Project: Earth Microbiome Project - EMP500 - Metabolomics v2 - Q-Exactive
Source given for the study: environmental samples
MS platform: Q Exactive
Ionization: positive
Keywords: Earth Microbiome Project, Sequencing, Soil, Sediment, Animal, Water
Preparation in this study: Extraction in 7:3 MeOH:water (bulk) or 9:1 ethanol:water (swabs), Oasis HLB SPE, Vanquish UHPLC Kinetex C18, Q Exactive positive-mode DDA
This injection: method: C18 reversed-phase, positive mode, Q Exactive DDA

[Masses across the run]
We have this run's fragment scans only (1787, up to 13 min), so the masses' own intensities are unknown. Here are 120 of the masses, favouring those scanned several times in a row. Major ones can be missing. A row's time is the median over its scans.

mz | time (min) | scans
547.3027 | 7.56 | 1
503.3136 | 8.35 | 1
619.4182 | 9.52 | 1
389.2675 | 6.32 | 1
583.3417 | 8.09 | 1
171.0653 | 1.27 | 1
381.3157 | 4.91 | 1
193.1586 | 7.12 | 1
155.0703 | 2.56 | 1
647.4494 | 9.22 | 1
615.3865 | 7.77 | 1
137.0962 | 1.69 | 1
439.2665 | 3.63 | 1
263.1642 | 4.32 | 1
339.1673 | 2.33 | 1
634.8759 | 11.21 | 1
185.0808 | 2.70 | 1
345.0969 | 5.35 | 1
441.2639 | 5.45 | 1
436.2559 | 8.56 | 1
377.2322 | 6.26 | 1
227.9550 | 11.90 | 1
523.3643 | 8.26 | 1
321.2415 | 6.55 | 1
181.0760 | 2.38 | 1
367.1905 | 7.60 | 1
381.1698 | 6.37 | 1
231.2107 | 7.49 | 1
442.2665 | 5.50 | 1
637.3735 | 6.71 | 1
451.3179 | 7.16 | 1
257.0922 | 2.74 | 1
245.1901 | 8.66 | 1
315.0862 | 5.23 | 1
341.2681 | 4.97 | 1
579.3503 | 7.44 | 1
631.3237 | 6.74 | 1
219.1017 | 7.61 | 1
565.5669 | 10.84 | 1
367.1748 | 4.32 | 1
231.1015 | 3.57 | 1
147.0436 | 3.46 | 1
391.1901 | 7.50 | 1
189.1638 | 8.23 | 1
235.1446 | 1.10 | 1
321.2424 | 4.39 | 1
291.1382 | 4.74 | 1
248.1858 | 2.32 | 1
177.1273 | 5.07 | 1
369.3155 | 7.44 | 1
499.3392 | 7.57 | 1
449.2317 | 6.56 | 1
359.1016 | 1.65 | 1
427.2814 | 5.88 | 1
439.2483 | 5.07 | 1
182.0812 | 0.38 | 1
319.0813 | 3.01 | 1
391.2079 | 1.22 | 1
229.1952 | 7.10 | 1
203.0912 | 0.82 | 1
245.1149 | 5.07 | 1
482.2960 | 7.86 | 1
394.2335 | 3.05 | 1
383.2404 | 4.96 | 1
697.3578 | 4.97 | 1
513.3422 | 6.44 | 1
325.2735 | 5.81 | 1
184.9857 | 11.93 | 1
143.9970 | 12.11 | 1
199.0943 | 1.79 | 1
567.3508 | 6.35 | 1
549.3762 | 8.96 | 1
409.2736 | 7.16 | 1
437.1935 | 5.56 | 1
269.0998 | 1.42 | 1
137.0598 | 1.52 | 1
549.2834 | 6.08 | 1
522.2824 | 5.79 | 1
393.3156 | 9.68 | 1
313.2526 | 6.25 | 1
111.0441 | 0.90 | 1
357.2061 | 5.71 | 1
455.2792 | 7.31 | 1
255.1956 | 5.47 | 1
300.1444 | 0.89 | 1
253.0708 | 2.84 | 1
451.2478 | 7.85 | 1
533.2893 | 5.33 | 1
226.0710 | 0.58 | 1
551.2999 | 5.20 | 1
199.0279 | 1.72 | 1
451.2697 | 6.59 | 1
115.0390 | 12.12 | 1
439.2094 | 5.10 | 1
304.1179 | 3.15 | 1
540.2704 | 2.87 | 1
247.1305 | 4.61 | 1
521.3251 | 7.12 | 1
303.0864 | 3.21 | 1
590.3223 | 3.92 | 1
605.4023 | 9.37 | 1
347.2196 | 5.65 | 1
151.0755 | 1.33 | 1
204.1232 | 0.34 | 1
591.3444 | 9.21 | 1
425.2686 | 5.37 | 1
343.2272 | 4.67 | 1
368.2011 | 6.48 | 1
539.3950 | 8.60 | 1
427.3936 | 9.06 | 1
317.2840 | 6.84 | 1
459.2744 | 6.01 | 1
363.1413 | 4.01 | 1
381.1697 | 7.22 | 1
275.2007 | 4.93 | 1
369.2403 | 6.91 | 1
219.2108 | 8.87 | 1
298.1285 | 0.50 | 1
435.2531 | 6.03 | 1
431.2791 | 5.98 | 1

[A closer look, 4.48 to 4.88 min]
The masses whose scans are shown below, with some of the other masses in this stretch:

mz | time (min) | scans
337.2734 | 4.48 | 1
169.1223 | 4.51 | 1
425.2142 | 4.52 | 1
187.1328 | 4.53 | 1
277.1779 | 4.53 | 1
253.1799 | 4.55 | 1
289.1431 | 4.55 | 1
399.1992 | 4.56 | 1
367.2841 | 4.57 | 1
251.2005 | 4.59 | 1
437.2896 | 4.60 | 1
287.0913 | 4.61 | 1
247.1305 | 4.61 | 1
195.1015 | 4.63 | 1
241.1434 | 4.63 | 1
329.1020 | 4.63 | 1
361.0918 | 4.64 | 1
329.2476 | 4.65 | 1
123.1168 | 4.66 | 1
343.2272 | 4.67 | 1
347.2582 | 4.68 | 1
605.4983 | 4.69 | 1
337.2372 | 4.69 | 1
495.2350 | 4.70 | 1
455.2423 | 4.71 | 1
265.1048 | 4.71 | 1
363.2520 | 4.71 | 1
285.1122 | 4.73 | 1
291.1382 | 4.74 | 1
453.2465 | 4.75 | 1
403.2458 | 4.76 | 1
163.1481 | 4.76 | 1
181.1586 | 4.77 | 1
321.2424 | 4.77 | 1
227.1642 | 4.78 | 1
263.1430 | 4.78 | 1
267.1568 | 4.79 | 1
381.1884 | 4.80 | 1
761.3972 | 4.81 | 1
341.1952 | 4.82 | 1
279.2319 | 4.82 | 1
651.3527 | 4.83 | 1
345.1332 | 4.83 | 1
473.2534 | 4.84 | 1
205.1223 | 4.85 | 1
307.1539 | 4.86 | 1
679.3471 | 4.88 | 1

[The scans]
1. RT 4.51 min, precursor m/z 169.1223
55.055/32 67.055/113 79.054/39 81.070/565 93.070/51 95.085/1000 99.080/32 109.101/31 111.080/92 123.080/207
Ion formula C10H17O2+; adduct and structure open. A better scan would help confirm this.
Annotated peaks: m/z 67.055 C5H7+; m/z 81.070 C6H9+ loss of C4H8O2; m/z 93.070 C7H9+ loss of C3H8O2; m/z 95.085 C7H11+ loss of C3H6O2; m/z 111.080 C7H11O+ loss of C3H6O; m/z 123.080 C8H11O+ loss of C2H6O

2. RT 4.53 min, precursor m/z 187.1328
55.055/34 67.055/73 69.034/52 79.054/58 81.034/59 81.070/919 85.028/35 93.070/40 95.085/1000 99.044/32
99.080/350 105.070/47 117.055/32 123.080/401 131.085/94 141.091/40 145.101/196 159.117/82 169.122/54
Ion formula C10H19O3+; adduct and structure open.
Annotated peaks: m/z 67.055 C5H7+; m/z 69.034 C4H5O+; m/z 79.054 C6H7+; m/z 81.034 C5H5O+; m/z 81.070 C6H9+; m/z 93.070 C7H9+; m/z 95.085 C7H11+ loss of C3H8O3; m/z 99.080 C6H11O+ loss of C4H8O2; m/z 105.070 C8H9+; m/z 123.080 C8H11O+; m/z 169.122 C10H17O2+ loss of H2O

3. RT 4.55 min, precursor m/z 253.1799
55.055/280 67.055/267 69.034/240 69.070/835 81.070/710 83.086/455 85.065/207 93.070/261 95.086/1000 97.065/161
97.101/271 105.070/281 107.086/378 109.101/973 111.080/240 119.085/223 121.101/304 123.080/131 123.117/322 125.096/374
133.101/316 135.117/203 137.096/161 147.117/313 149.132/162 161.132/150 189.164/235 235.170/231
Ion formula C15H25O3+; adduct and structure open.
Annotated peaks: m/z 55.055 C4H7+; m/z 67.055 C5H7+; m/z 69.034 C4H5O+; m/z 69.070 C5H9+; m/z 81.070 C6H9+; m/z 83.086 C6H11+; m/z 85.065 C5H9O+; m/z 93.070 C7H9+; m/z 95.086 C7H11+; m/z 97.065 C6H9O+; m/z 97.101 C7H13+; m/z 105.070 C8H9+; m/z 107.086 C8H11+; m/z 109.101 C8H13+; m/z 111.080 C7H11O+; m/z 119.085 C9H11+; m/z 123.080 C8H11O+; m/z 123.117 C9H15+; m/z 125.096 C8H13O+; m/z 137.096 C9H13O+; m/z 147.117 C11H15+; m/z 149.132 C11H17+; m/z 161.132 C12H17+ loss of C3H8O3; m/z 189.164 C14H21+ loss of CH2O2 + H2O; m/z 235.170 C15H23O2+ loss of H2O

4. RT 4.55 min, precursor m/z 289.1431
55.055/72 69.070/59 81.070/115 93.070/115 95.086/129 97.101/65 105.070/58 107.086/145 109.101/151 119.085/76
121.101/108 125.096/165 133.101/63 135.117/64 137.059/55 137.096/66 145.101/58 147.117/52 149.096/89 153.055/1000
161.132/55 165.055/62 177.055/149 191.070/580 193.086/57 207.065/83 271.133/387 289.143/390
Ion formula C17H21O4+; adduct and structure open.
Annotated peaks: m/z 55.055 C4H7+; m/z 69.070 C5H9+; m/z 81.070 C6H9+; m/z 93.070 C7H9+; m/z 95.086 C7H11+; m/z 97.101 C7H13+; m/z 105.070 C8H9+; m/z 107.086 C8H11+; m/z 109.101 C8H13+; m/z 119.085 C9H11+; m/z 125.096 C8H13O+; m/z 137.059 C8H9O2+; m/z 137.096 C9H13O+; m/z 145.101 C11H13+; m/z 147.117 C11H15+; m/z 149.096 C10H13O+; m/z 153.055 C8H9O3+; m/z 161.132 C12H17+; m/z 165.055 C9H9O3+; m/z 177.055 C10H9O3+; m/z 191.070 C11H11O3+ loss of C6H10O; m/z 193.086 C11H13O3+ loss of C6H8O; m/z 207.065 C11H11O4+ loss of C6H10; m/z 271.133 C17H19O3+ loss of H2O; m/z 289.143 C17H21O4+ (precursor)

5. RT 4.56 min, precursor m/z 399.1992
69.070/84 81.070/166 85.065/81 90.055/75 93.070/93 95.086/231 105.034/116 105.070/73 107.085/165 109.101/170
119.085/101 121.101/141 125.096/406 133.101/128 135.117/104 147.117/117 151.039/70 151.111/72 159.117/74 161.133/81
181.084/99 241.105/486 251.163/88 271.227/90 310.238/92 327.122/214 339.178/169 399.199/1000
Ion C18H32NaO8+, likely [M+Na]+ of C18H32O8; structure open.
Annotated peaks: m/z 69.070 C5H9+; m/z 81.070 C6H9+; m/z 85.065 C5H9O+; m/z 93.070 C7H9+; m/z 95.086 C7H11+; m/z 105.034 C7H5O+; m/z 105.070 C8H9+; m/z 107.085 C8H11+; m/z 109.101 C8H13+; m/z 119.085 C9H11+; m/z 125.096 C8H13O+; m/z 147.117 C11H15+; m/z 151.039 C8H7O3+; m/z 151.111 C10H15O+; m/z 159.117 C12H15+; m/z 161.133 C12H17+; m/z 181.084 C8H14NaO3+; m/z 241.105 C10H18NaO5+; m/z 251.163 C15H23O3+; m/z 271.227 C16H31O3+; m/z 339.178 C16H28NaO6+ loss of C2H4O2; m/z 399.199 C18H32NaO8+ (precursor)

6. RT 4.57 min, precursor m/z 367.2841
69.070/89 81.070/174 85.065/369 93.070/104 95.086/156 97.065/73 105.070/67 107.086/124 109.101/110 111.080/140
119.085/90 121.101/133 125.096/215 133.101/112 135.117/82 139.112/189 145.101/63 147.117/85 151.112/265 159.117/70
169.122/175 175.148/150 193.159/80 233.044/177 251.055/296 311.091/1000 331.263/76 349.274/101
Best ion formula, uncertain: C22H39O4+.
Annotated peaks: m/z 69.070 C5H9+; m/z 81.070 C6H9+; m/z 85.065 C5H9O+; m/z 93.070 C7H9+; m/z 95.086 C7H11+; m/z 97.065 C6H9O+; m/z 105.070 C8H9+; m/z 107.086 C8H11+; m/z 109.101 C8H13+; m/z 111.080 C7H11O+; m/z 119.085 C9H11+; m/z 125.096 C8H13O+; m/z 139.112 C9H15O+; m/z 145.101 C11H13+; m/z 147.117 C11H15+; m/z 151.112 C10H15O+; m/z 159.117 C12H15+; m/z 169.122 C10H17O2+; m/z 175.148 C13H19+; m/z 193.159 C13H21O+; m/z 331.263 C22H35O2+ loss of 2 H2O; m/z 349.274 C22H37O3+ loss of H2O

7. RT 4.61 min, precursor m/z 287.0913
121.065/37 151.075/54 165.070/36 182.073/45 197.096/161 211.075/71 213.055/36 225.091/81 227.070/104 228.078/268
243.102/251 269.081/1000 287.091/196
Ion C16H15O5+, likely [M+H]+ of C16H14O5; structure open.
Annotated peaks: m/z 151.075 C9H11O2+; m/z 197.096 C14H13O+ loss of C2H2O4; m/z 211.075 C14H11O2+ loss of C2H4O3; m/z 225.091 C15H13O2+ loss of CH2O3; m/z 227.070 C14H11O3+ loss of C2H4O2; m/z 228.078 C14H12O3+•; m/z 243.102 C15H15O3+ loss of CO2; m/z 269.081 C16H13O4+ loss of H2O; m/z 287.091 C16H15O5+ (precursor)

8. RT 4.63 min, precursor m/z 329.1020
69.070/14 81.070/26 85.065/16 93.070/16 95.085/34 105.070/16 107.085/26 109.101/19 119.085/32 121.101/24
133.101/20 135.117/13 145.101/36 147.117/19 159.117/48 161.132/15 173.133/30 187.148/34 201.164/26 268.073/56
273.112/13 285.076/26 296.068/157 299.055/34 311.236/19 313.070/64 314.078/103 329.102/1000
Ion C18H17O6+, likely [M+H]+ of C18H16O6; structure open.
Annotated peaks: m/z 69.070 C5H9+; m/z 81.070 C6H9+; m/z 85.065 C5H9O+; m/z 93.070 C7H9+; m/z 95.085 C7H11+; m/z 105.070 C8H9+; m/z 107.085 C8H11+; m/z 119.085 C9H11+; m/z 145.101 C11H13+; m/z 268.073 C16H12O4+•; m/z 273.112 C16H17O4+ loss of C2O2; m/z 285.076 C16H13O5+ loss of C2H4O; m/z 296.068 C17H12O5+•; m/z 299.055 C16H11O6+ loss of C2H6; m/z 313.070 C17H13O6+ loss of CH4; m/z 314.078 C17H14O6+•; m/z 329.102 C18H17O6+ (precursor)

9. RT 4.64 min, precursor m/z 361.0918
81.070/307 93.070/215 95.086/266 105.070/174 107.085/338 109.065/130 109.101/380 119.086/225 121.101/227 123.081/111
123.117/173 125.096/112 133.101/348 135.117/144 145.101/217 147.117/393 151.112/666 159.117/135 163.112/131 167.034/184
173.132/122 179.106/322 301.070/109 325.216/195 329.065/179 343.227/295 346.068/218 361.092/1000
Best ion formula, uncertain: C18H17O8+.
Annotated peaks: m/z 81.070 C6H9+; m/z 93.070 C7H9+; m/z 95.086 C7H11+; m/z 105.070 C8H9+; m/z 107.085 C8H11+; m/z 109.065 C7H9O+; m/z 119.086 C9H11+; m/z 123.081 C8H11O+; m/z 145.101 C11H13+; m/z 167.034 C8H7O4+; m/z 301.070 C16H13O6+ loss of C2H4O2; m/z 329.065 C17H13O7+ loss of CH4O; m/z 346.068 C17H14O8+•; m/z 361.092 C18H17O8+ (precursor)

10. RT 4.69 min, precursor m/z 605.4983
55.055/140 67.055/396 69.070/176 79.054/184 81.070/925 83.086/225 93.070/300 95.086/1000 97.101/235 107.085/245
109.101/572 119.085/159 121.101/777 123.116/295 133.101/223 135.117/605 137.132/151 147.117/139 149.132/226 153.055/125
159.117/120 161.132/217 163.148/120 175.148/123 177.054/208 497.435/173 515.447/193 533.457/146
Ion C34H69O8+, likely [M+H]+ of C34H68O8; structure open.
Annotated peaks: m/z 55.055 C4H7+; m/z 67.055 C5H7+; m/z 69.070 C5H9+; m/z 79.054 C6H7+; m/z 81.070 C6H9+; m/z 83.086 C6H11+; m/z 93.070 C7H9+; m/z 95.086 C7H11+; m/z 97.101 C7H13+; m/z 107.085 C8H11+; m/z 109.101 C8H13+; m/z 119.085 C9H11+; m/z 123.116 C9H15+; m/z 137.132 C10H17+; m/z 147.117 C11H15+; m/z 149.132 C11H17+; m/z 153.055 C8H9O3+; m/z 159.117 C12H15+; m/z 161.132 C12H17+; m/z 163.148 C12H19+; m/z 175.148 C13H19+; m/z 177.054 C10H9O3+; m/z 515.447 C34H59O3+; m/z 533.457 C34H61O4+

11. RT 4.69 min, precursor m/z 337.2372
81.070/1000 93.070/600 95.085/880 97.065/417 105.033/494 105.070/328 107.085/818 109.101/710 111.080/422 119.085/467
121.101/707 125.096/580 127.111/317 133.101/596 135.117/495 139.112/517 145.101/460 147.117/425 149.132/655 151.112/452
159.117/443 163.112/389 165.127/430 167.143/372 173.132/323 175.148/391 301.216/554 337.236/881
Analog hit: FA 18:2;O3 | [M+H-2H2O]+ | delta +44.0262 | +C2H4O. Ion formula C20H33O4+. Treat the relationship as a lead only.
Annotated peaks: m/z 81.070 C6H9+; m/z 93.070 C7H9+; m/z 95.085 C7H11+; m/z 97.065 C6H9O+; m/z 105.070 C8H9+; m/z 107.085 C8H11+; m/z 109.101 C8H13+; m/z 111.080 C7H11O+; m/z 119.085 C9H11+; m/z 125.096 C8H13O+; m/z 127.111 C8H15O+; m/z 139.112 C9H15O+; m/z 145.101 C11H13+; m/z 147.117 C11H15+; m/z 149.132 C11H17+; m/z 151.112 C10H15O+; m/z 159.117 C12H15+; m/z 163.112 C11H15O+; m/z 165.127 C11H17O+; m/z 167.143 C11H19O+; m/z 173.132 C13H17+; m/z 301.216 C20H29O2+ loss of 2 H2O; m/z 337.236 C20H33O4+ (precursor)

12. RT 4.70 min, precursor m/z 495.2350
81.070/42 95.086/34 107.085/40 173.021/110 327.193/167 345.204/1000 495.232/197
Candidate ion formulas, none certain: C27H36NaO7+, score 0.46.

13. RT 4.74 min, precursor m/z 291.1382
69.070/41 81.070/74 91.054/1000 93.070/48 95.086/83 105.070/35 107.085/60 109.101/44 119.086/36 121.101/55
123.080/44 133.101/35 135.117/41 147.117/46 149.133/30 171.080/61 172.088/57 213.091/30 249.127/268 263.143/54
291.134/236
Ion formula C20H19O2+; adduct and structure open. This ion alone may not settle the call.
Annotated peaks: m/z 69.070 C5H9+; m/z 81.070 C6H9+; m/z 91.054 C7H7+; m/z 93.070 C7H9+; m/z 95.086 C7H11+; m/z 107.085 C8H11+; m/z 109.101 C8H13+; m/z 123.080 C8H11O+; m/z 171.080 C12H11O+; m/z 249.127 C18H17O+ loss of C2H2O; m/z 263.143 C19H19O+ loss of CO

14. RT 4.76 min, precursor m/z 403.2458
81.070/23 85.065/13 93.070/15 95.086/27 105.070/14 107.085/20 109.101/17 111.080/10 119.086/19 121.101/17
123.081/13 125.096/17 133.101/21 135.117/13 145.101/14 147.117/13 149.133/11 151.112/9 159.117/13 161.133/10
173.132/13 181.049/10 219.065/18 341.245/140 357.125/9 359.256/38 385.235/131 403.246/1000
Ion C22H36NaO5+, likely [M+Na]+ of C22H36O5; structure open.
Candidates for C22H36O5 [M+Na]+, with the chance of each: CCC1OC(=O)CC(O)C(C)C(O)C(C)CC(C)C(=O)C=CC(C)=CC1C 0.06; Limaprost, CCCCC(C)CC(O)C=CC1C(O)CC(=O)C1CCCCC=CC(=O)O 0.04; other 0.90
Annotated peaks: m/z 81.070 C6H9+; m/z 85.065 C5H9O+; m/z 93.070 C7H9+; m/z 95.086 C7H11+; m/z 105.070 C8H9+; m/z 107.085 C8H11+; m/z 109.101 C8H13+; m/z 111.080 C7H11O+; m/z 119.086 C9H11+; m/z 123.081 C8H11O+; m/z 125.096 C8H13O+; m/z 145.101 C11H13+; m/z 147.117 C11H15+; m/z 149.133 C11H17+; m/z 151.112 C10H15O+; m/z 159.117 C12H15+; m/z 161.133 C12H17+; m/z 173.132 C13H17+; m/z 181.049 C9H9O4+; m/z 341.245 C21H34NaO2+ loss of CH2O3; m/z 359.256 C21H36NaO3+ loss of CO2; m/z 385.235 C22H34NaO4+ loss of H2O; m/z 403.246 C22H36NaO5+ (precursor)

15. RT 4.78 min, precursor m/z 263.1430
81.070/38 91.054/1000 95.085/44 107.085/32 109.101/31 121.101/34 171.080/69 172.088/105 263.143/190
Ion formula C19H19O+; adduct and structure open.
Candidates for C19H18O [M+H]+, with the chance of each: O=C1C=CC(Cc2ccccc2)(c2ccccc2)CC1 (in silico) 0.07; CC1=Cc2ccccc2C(C)(Cc2ccccc2)C1=O (in silico) 0.06; other 0.87
Annotated peaks: m/z 91.054 C7H7+; m/z 95.085 C7H11+; m/z 171.080 C12H11O+ loss of C7H8; m/z 172.088 C12H12O+•; m/z 263.143 C19H19O+ (precursor)

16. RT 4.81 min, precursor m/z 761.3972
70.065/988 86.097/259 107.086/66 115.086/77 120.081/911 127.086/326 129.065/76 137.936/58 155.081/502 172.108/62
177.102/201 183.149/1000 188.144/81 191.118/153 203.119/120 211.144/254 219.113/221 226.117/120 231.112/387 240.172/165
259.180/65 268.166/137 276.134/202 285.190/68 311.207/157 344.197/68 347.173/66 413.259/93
Low-mass fragments fit 172.108 C7H14N3O2+, 155.081 C7H11N2O2+, 127.086 C6H11N2O+, 120.081 C8H10N+, 115.086 C5H11N2O+, 86.097 C5H12N+, 70.065 C4H8N+. Possible markers: 120.081 (phenylalanine immonium), 86.097 (leucine or isoleucine immonium), 70.065 (proline immonium).

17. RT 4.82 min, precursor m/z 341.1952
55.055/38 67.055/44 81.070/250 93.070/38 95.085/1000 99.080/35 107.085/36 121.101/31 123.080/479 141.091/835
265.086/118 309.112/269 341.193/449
Ion formula C18H29O6+; adduct and structure open.
Annotated peaks: m/z 67.055 C5H7+; m/z 81.070 C6H9+; m/z 95.085 C7H11+; m/z 123.080 C8H11O+; m/z 141.091 C8H13O2+; m/z 341.193 C18H29O6+ (precursor)

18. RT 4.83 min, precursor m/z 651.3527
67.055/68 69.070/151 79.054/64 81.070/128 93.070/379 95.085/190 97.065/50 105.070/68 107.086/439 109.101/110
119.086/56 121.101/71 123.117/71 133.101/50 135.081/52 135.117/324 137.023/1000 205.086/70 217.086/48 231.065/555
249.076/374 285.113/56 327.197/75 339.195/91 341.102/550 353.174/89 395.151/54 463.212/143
Ion C38H51O9+, likely [M+H]+ of C38H50O9; structure open.
Annotated peaks: m/z 67.055 C5H7+; m/z 69.070 C5H9+; m/z 79.054 C6H7+; m/z 81.070 C6H9+; m/z 93.070 C7H9+; m/z 95.085 C7H11+; m/z 97.065 C6H9O+; m/z 105.070 C8H9+; m/z 107.086 C8H11+; m/z 109.101 C8H13+; m/z 119.086 C9H11+; m/z 123.117 C9H15+; m/z 135.081 C9H11O+; m/z 137.023 C7H5O3+; m/z 205.086 C12H13O3+; m/z 217.086 C13H13O3+; m/z 231.065 C13H11O4+; m/z 249.076 C13H13O5+; m/z 285.113 C17H17O4+; m/z 339.195 C22H27O3+; m/z 341.102 C19H17O6+; m/z 353.174 C22H25O4+; m/z 463.212 C28H31O6+

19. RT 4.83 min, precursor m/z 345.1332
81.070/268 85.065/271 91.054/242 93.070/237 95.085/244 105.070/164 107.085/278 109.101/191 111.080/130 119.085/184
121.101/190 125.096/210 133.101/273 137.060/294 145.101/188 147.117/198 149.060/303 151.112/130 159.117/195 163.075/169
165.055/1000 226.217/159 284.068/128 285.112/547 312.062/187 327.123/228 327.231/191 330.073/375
Ion formula C19H21O6+; adduct and structure open.
Annotated peaks: m/z 81.070 C6H9+; m/z 85.065 C5H9O+; m/z 91.054 C7H7+; m/z 93.070 C7H9+; m/z 95.085 C7H11+; m/z 105.070 C8H9+; m/z 107.085 C8H11+; m/z 109.101 C8H13+; m/z 111.080 C7H11O+; m/z 119.085 C9H11+; m/z 125.096 C8H13O+; m/z 137.060 C8H9O2+; m/z 145.101 C11H13+; m/z 147.117 C11H15+; m/z 149.060 C9H9O2+; m/z 151.112 C10H15O+; m/z 159.117 C12H15+; m/z 163.075 C10H11O2+; m/z 165.055 C9H9O3+; m/z 284.068 C16H12O5+•; m/z 285.112 C17H17O4+ loss of C2H4O2; m/z 327.123 C19H19O5+ loss of H2O

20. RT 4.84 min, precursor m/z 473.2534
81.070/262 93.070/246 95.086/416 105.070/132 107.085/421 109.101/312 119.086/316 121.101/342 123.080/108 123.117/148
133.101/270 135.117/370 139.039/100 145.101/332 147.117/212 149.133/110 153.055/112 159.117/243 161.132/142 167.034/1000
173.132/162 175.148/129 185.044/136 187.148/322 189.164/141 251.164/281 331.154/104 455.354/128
Ion formula C27H37O7+; adduct and structure open. Likely class: Prenol lipids.
Annotated peaks: m/z 81.070 C6H9+; m/z 93.070 C7H9+; m/z 95.086 C7H11+; m/z 105.070 C8H9+; m/z 107.085 C8H11+; m/z 109.101 C8H13+; m/z 119.086 C9H11+; m/z 123.080 C8H11O+; m/z 123.117 C9H15+; m/z 139.039 C7H7O3+; m/z 145.101 C11H13+; m/z 147.117 C11H15+; m/z 149.133 C11H17+; m/z 153.055 C8H9O3+; m/z 159.117 C12H15+; m/z 161.132 C12H17+; m/z 167.034 C8H7O4+; m/z 173.132 C13H17+; m/z 175.148 C13H19+; m/z 185.044 C8H9O5+; m/z 187.148 C14H19+; m/z 189.164 C14H21+; m/z 251.164 C15H23O3+; m/z 331.154 C19H23O5+

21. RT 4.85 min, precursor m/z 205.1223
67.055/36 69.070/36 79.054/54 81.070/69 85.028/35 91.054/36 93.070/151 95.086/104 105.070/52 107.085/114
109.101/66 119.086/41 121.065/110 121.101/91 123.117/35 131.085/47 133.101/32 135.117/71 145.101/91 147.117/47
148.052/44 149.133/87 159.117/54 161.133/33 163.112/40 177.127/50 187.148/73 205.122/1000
Ion formula C13H17O2+; adduct and structure open.
Annotated peaks: m/z 67.055 C5H7+; m/z 69.070 C5H9+; m/z 79.054 C6H7+; m/z 81.070 C6H9+; m/z 85.028 C4H5O2+; m/z 91.054 C7H7+; m/z 93.070 C7H9+; m/z 95.086 C7H11+; m/z 105.070 C8H9+; m/z 107.085 C8H11+ loss of C5H6O2; m/z 109.101 C8H13+ loss of C5H4O2; m/z 119.086 C9H11+ loss of C4H6O2; m/z 121.065 C8H9O+ loss of C5H8O; m/z 123.117 C9H15+ loss of C4H2O2; m/z 131.085 C10H11+ loss of C3H6O2; m/z 145.101 C11H13+ loss of C2H4O2; m/z 147.117 C11H15+ loss of C2H2O2; m/z 148.052 C9H8O2+•; m/z 149.133 C11H17+ loss of C2O2; m/z 159.117 C12H15+ loss of CH2O2; m/z 161.133 C12H17+ loss of CO2; m/z 163.112 C11H15O+ loss of C2H2O; m/z 177.127 C12H17O+ loss of CO; m/z 205.122 C13H17O2+ (precursor)

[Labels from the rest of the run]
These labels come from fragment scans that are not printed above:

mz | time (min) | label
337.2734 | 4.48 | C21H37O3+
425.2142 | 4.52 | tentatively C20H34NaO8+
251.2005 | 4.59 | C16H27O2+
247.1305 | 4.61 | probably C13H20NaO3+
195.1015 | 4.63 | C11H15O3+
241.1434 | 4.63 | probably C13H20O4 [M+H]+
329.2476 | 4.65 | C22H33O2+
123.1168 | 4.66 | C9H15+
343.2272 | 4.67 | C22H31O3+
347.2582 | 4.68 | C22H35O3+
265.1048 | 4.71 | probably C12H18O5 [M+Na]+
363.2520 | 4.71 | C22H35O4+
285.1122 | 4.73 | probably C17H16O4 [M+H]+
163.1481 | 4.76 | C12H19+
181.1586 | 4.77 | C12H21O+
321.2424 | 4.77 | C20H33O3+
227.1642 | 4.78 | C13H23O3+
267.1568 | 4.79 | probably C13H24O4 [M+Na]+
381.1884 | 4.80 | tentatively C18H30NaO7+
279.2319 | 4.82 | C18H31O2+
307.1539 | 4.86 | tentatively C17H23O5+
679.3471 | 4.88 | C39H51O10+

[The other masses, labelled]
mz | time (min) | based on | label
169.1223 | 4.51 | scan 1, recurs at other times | probably C10H17O2+ (perhaps background, or a peak's tail)
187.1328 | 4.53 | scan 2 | C10H19O3+
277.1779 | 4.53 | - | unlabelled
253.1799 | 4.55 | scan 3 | C15H25O3+
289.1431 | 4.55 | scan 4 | C17H21O4+
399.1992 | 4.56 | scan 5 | probably C18H32O8 [M+Na]+
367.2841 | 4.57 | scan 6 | tentatively C22H39O4+
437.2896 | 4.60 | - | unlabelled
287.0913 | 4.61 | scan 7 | probably C16H14O5 [M+H]+
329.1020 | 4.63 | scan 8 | probably C18H16O6 [M+H]+
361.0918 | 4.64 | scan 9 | tentatively C18H17O8+
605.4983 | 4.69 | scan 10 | probably C34H68O8 [M+H]+
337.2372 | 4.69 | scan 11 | C20H33O4+
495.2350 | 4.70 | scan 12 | unlabelled
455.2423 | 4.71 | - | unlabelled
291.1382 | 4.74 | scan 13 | probably C20H19O2+
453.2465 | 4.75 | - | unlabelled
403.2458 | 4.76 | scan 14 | probably C22H36O5 [M+Na]+
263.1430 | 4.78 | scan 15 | C19H19O+
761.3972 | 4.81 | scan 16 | unlabelled
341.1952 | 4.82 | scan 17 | C18H29O6+
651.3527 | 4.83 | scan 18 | probably C38H50O9 [M+H]+
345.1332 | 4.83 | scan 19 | C19H21O6+
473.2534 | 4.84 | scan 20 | C27H37O7+
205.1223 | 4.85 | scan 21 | C13H17O2+